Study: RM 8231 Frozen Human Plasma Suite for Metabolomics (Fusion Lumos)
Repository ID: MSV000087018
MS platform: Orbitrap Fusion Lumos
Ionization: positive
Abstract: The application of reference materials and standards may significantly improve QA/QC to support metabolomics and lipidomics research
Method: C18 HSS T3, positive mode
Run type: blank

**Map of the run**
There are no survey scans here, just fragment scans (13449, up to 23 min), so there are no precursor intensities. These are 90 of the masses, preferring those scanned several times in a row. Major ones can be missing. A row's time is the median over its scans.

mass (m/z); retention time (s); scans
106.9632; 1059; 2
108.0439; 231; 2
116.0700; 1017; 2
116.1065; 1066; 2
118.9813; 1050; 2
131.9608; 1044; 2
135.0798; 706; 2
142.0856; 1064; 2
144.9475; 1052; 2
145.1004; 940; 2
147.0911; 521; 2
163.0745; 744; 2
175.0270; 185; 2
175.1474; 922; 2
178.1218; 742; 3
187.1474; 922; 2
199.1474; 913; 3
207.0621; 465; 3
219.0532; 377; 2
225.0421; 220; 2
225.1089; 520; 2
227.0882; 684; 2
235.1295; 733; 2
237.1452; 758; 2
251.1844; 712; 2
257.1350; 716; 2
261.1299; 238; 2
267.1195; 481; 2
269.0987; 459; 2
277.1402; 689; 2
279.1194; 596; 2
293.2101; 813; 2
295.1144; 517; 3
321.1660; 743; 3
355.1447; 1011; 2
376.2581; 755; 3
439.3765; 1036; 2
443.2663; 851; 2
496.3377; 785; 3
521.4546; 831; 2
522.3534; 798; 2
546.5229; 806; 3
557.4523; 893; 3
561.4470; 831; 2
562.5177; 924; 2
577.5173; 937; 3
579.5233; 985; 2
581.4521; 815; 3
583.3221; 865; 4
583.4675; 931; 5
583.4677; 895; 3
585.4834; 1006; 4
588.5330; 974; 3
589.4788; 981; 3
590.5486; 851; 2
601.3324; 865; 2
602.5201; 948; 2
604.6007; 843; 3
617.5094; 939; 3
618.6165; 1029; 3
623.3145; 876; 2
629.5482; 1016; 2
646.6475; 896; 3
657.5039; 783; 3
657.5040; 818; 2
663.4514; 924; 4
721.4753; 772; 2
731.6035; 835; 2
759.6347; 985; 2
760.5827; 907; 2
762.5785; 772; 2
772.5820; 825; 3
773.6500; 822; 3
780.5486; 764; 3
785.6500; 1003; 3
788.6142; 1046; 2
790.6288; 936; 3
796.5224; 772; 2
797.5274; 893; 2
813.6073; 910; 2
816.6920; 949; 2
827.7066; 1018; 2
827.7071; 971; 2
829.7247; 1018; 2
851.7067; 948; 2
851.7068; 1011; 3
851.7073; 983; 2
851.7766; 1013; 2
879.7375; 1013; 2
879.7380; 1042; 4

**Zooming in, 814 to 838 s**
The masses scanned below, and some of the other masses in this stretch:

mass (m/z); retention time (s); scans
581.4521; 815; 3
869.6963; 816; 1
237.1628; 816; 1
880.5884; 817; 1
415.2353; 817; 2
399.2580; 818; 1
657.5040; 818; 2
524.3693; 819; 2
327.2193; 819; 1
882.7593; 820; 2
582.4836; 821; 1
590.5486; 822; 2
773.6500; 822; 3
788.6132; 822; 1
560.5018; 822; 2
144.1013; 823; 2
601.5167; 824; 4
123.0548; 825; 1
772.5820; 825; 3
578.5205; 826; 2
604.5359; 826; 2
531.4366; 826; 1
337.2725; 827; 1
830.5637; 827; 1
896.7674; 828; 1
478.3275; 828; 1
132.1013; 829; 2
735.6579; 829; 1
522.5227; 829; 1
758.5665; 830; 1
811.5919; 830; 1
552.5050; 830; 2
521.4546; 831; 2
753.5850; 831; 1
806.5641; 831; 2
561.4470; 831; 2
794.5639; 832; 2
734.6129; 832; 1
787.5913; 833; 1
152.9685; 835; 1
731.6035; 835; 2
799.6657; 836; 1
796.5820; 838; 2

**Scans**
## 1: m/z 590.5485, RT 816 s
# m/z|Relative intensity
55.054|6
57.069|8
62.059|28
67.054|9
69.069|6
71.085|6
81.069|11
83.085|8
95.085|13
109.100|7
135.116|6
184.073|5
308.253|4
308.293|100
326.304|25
C38H72NO3+; most likely C38H71NO3 as [M+H]+. No structure assigned.
Peak formulas, by exact mass: 55.054: C4H7+ | 57.069: C4H9+ | 62.059: C2H8NO+ | 67.054: C5H7+ | 69.069: C5H9+ | 71.085: C5H11+ | 81.069: C6H9+ | 83.085: C6H11+ | 95.085: C7H11+ | 109.100: C8H13+ | 135.116: C10H15+ | 308.293: C20H38NO+ | 326.304: C20H40NO2+

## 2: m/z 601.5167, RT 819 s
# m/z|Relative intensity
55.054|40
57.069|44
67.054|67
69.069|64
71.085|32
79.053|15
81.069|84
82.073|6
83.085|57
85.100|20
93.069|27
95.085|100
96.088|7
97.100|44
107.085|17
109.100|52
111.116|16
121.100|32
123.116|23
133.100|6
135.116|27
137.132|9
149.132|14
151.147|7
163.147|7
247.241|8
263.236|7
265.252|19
Ion formula C39H69O4+; adduct and structure open.
Peak formulas, by exact mass: 55.054: C4H7+ | 57.069: C4H9+ | 67.054: C5H7+ | 69.069: C5H9+ | 71.085: C5H11+ | 79.053: C6H7+ | 81.069: C6H9+ | 83.085: C6H11+ | 85.100: C6H13+ | 93.069: C7H9+ | 95.085: C7H11+ | 97.100: C7H13+ | 107.085: C8H11+ | 109.100: C8H13+ | 111.116: C8H15+ | 121.100: C9H13+ | 123.116: C9H15+ | 133.100: C10H13+ | 135.116: C10H15+ | 137.132: C10H17+ | 149.132: C11H17+ | 151.147: C11H19+ | 163.147: C12H19+ | 247.241: C18H31+

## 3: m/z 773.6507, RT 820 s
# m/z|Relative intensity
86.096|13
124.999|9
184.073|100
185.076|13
[M+H]+ of SM 39:1;O2, C44H89N2O6P (rule-based lipid annotation).
Peak formulas, by exact mass: 86.096: C5H12N+ | 124.999: C2H6O4P+ | 184.073: C5H15NO4P+

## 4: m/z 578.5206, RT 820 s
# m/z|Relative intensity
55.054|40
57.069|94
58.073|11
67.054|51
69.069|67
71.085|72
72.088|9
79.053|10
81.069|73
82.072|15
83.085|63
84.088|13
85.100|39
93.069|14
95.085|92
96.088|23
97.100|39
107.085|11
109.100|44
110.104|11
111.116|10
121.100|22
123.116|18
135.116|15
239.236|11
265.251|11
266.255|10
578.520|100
Best ion formula, uncertain: C37H69O4+.

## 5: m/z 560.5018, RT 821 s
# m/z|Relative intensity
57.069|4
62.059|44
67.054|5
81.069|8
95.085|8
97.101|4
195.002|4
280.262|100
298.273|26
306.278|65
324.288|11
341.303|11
Best ion formula, uncertain: C36H66NO3+.
Peak formulas, by exact mass: 57.069: C4H9+ | 62.059: C2H8NO+ | 67.054: C5H7+ | 81.069: C6H9+ | 95.085: C7H11+ | 97.101: C7H13+ | 280.262: C18H34NO+ | 298.273: C18H36NO2+ | 306.278: C20H36NO+ | 324.288: C20H38NO2+ | 341.303: C21H41O3+

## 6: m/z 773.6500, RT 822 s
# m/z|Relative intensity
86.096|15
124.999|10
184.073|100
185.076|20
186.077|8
Lipid: SM 39:1;O2 (C44H89N2O6P, [M+H]+).
Peak formulas, by exact mass: 86.096: C5H12N+ | 124.999: C2H6O4P+ | 184.073: C5H15NO4P+

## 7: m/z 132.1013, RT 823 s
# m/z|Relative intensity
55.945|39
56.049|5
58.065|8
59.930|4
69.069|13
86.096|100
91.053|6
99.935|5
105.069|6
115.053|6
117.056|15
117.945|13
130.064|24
C6H14NO2+; most likely C6H13NO2 as [M+H]+. No structure assigned.
Chance of each structure for C6H13NO2 [M+H]+: Isoleucine, CCC(C)C(N)C(=O)O (0.21) | Leucine, CC(C)CC(N)C(=O)O (0.10) | Norleucine, CCCCC(N)C(=O)O (0.09) | something else (0.60)
Peak formulas, by exact mass: 56.049: C3H6N+ loss of C3H8O2 | 58.065: C3H8N+ loss of C3H6O2 | 69.069: C5H9+ loss of CH5NO2 | 86.096: C5H12N+ loss of CH2O2

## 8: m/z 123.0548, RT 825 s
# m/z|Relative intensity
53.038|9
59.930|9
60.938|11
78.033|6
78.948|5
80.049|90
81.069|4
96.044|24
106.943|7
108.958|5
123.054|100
Best structure, with high confidence: Nicotinamide, NC(=O)c1cccnc1 (C6H6N2O, [M+H]+).
Chance of each structure for C6H6N2O [M+H]+: Nicotinamide, NC(=O)c1cccnc1 (0.97) | something else (0.03)
Peak formulas, by exact mass: 53.038: C4H5+ loss of C2H2N2O | 78.033: C5H4N+ loss of CH3NO | 80.049: C5H6N+ loss of HNCO | 96.044: C5H6NO+ loss of HCN | 123.054: C6H7N2O+ (precursor)

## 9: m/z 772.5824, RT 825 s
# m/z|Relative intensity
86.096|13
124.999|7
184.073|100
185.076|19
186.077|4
Ion formula C43H83NO8P+; adduct and structure open. Likely class: Glycerophospholipids.
Peak formulas, by exact mass: 86.096: C5H12N+ | 124.999: C2H6O4P+ | 184.073: C5H15NO4P+

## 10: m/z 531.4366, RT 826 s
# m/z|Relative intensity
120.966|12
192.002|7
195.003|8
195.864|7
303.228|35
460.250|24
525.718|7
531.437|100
Best ion formula, uncertain: C32H60NaO4+.

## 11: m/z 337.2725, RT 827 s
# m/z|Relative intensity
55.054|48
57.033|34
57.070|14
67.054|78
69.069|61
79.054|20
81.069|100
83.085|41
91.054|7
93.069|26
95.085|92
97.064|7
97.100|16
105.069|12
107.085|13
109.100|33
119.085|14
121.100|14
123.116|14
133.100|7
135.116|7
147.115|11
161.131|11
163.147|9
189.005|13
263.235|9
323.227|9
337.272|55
Ion formula C21H37O3+; adduct and structure open. May be an in-source fragment.
Peak formulas, by exact mass: 55.054: C4H7+ | 57.033: C3H5O+ | 57.070: C4H9+ | 67.054: C5H7+ | 69.069: C5H9+ | 79.054: C6H7+ | 81.069: C6H9+ | 83.085: C6H11+ | 91.054: C7H7+ | 93.069: C7H9+ | 95.085: C7H11+ | 97.064: C6H9O+ | 97.100: C7H13+ | 105.069: C8H9+ | 107.085: C8H11+ | 109.100: C8H13+ | 119.085: C9H11+ | 121.100: C9H13+ | 123.116: C9H15+ | 133.100: C10H13+ | 135.116: C10H15+ | 147.115: C11H15+ | 161.131: C12H17+ | 163.147: C12H19+ | 263.235: C18H31O+ loss of C3H6O2 | 337.272: C21H37O3+ (precursor)

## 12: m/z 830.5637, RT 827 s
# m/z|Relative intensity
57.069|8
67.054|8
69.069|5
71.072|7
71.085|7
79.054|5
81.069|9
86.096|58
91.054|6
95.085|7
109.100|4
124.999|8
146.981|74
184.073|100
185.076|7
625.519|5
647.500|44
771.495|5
Ion formula C46H82NNaO8P+; adduct and structure open.
Peak formulas, by exact mass: 57.069: C4H9+ | 67.054: C5H7+ | 69.069: C5H9+ | 71.085: C5H11+ | 79.054: C6H7+ | 81.069: C6H9+ | 86.096: C5H12N+ | 91.054: C7H7+ | 95.085: C7H11+ | 109.100: C8H13+ | 146.981: C2H5NaO4P+ | 647.500: C43H67O4+

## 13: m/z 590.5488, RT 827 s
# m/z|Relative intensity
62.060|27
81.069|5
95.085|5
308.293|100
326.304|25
Ion formula C38H72NO3+; adduct and structure open.
Peak formulas, by exact mass: 62.060: C2H8NO+ | 81.069: C6H9+ | 95.085: C7H11+ | 308.293: C20H38NO+ | 326.304: C20H40NO2+

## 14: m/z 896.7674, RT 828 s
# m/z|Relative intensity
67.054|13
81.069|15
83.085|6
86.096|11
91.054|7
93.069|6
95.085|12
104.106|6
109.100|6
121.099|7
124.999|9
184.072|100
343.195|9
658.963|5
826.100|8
By mass alone: 104.106 C5H14NO+, 95.085 C7H11+, 93.069 C7H9+, 91.054 C7H7+, 86.096 C5H12N+, 83.085 C6H11+, 81.069 C6H9+, 67.054 C5H7+. No confident formula. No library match.

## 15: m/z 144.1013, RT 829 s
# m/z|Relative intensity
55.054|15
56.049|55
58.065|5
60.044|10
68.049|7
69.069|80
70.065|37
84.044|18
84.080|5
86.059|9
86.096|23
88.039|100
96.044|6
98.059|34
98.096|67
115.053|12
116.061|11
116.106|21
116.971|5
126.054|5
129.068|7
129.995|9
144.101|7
Ion formula C7H14NO2+; adduct and structure open.
Peak formulas, by exact mass: 55.054: C4H7+ loss of C3H7NO2 | 56.049: C3H6N+ loss of C4H8O2 | 58.065: C3H8N+ loss of C4H6O2 | 60.044: C2H6NO+ loss of C5H8O | 68.049: C4H6N+ loss of C3H8O2 | 69.069: C5H9+ loss of C2H5NO2 | 70.065: C4H8N+ loss of C3H6O2 | 84.044: C4H6NO+ loss of C3H8O | 84.080: C5H10N+ loss of C2H4O2 | 86.059: C4H8NO+ loss of C3H6O | 86.096: C5H12N+ loss of C2H2O2 | 88.039: C3H6NO2+ loss of C4H8 | 96.044: C5H6NO+ | 98.059: C5H8NO+ loss of C2H6O | 98.096: C6H12N+ loss of CH2O2 | 116.106: C6H14NO+ loss of CO | 144.101: C7H14NO2+ (precursor)

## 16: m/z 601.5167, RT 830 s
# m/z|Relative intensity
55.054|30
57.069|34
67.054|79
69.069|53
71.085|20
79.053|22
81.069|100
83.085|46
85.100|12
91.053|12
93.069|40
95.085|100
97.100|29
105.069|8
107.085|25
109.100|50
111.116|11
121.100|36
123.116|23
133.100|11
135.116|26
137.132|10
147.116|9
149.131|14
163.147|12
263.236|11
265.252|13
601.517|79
Ion formula C39H69O4+; adduct and structure open.
Peak formulas, by exact mass: 55.054: C4H7+ | 57.069: C4H9+ | 67.054: C5H7+ | 69.069: C5H9+ | 71.085: C5H11+ | 79.053: C6H7+ | 81.069: C6H9+ | 83.085: C6H11+ | 85.100: C6H13+ | 91.053: C7H7+ | 93.069: C7H9+ | 95.085: C7H11+ | 97.100: C7H13+ | 105.069: C8H9+ | 107.085: C8H11+ | 109.100: C8H13+ | 111.116: C8H15+ | 121.100: C9H13+ | 123.116: C9H15+ | 133.100: C10H13+ | 135.116: C10H15+ | 137.132: C10H17+ | 147.116: C11H15+ | 149.131: C11H17+ | 163.147: C12H19+ | 265.252: C18H33O+ | 601.517: C39H69O4+ (precursor)

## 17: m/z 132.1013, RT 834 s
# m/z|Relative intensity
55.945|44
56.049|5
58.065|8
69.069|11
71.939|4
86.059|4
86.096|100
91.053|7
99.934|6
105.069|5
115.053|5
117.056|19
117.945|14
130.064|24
C6H14NO2+; most likely C6H13NO2 as [M+H]+. No structure assigned.
Chance of each structure for C6H13NO2 [M+H]+: Isoleucine, CCC(C)C(N)C(=O)O (0.21) | Leucine, CC(C)CC(N)C(=O)O (0.10) | Norleucine, CCCCC(N)C(=O)O (0.09) | something else (0.60)
Peak formulas, by exact mass: 56.049: C3H6N+ loss of C3H8O2 | 58.065: C3H8N+ loss of C3H6O2 | 69.069: C5H9+ loss of CH5NO2 | 86.059: C4H8NO+ loss of C2H6O | 86.096: C5H12N+ loss of CH2O2

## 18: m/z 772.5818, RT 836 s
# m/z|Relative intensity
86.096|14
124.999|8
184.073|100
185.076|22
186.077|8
Ion formula C43H83NO8P+; adduct and structure open.
Peak formulas, by exact mass: 86.096: C5H12N+ | 124.999: C2H6O4P+ | 184.073: C5H15NO4P+

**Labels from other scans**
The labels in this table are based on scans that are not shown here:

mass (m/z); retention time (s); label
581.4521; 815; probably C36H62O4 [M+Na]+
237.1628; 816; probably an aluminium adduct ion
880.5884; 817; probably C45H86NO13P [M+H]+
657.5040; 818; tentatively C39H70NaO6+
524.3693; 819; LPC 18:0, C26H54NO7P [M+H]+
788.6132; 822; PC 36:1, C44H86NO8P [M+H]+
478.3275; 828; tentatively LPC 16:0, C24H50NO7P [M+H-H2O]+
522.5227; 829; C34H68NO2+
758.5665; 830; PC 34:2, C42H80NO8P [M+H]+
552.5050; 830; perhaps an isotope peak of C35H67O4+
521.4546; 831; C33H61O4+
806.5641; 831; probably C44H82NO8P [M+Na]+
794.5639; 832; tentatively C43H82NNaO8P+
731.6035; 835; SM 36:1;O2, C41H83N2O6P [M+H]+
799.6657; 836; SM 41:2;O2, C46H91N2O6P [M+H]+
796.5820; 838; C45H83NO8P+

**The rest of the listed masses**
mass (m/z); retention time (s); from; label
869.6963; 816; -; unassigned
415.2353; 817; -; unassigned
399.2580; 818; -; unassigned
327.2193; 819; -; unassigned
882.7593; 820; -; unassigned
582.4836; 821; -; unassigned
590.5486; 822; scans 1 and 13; probably C38H71NO3 [M+H]+
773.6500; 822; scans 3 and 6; SM 39:1;O2, C44H89N2O6P [M+H]+
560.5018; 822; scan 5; tentatively C36H66NO3+
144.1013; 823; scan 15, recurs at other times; C7H14NO2+ (perhaps background, or a peak's tail)
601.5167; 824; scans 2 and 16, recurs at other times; C39H69O4+ (perhaps background, or a peak's tail)
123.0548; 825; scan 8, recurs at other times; Nicotinamide, C6H6N2O [M+H]+ (perhaps background, or a peak's tail)
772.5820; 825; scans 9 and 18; C43H83NO8P+
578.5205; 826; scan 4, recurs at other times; perhaps an isotope peak of C37H69O4+ (perhaps background, or a peak's tail)
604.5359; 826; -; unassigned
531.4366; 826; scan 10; tentatively C32H60NaO4+
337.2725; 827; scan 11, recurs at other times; C21H37O3+ (perhaps background, or a peak's tail)
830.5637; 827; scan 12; C46H82NNaO8P+
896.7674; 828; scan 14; unassigned
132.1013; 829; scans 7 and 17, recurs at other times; probably C6H13NO2 [M+H]+ (perhaps background, or a peak's tail)
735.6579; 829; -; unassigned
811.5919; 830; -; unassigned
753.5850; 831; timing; probably [M+Na]+ of the molecule that gives 731.6035 (SM 36:1;O2)
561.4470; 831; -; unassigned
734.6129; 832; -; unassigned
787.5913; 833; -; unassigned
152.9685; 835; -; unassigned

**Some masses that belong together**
- At 835 s, 2 masses probably come from one molecule, SM 36:1;O2 (C41H83N2O6P): 731.6035 [M+H]+ and 753.5850 [M+Na]+.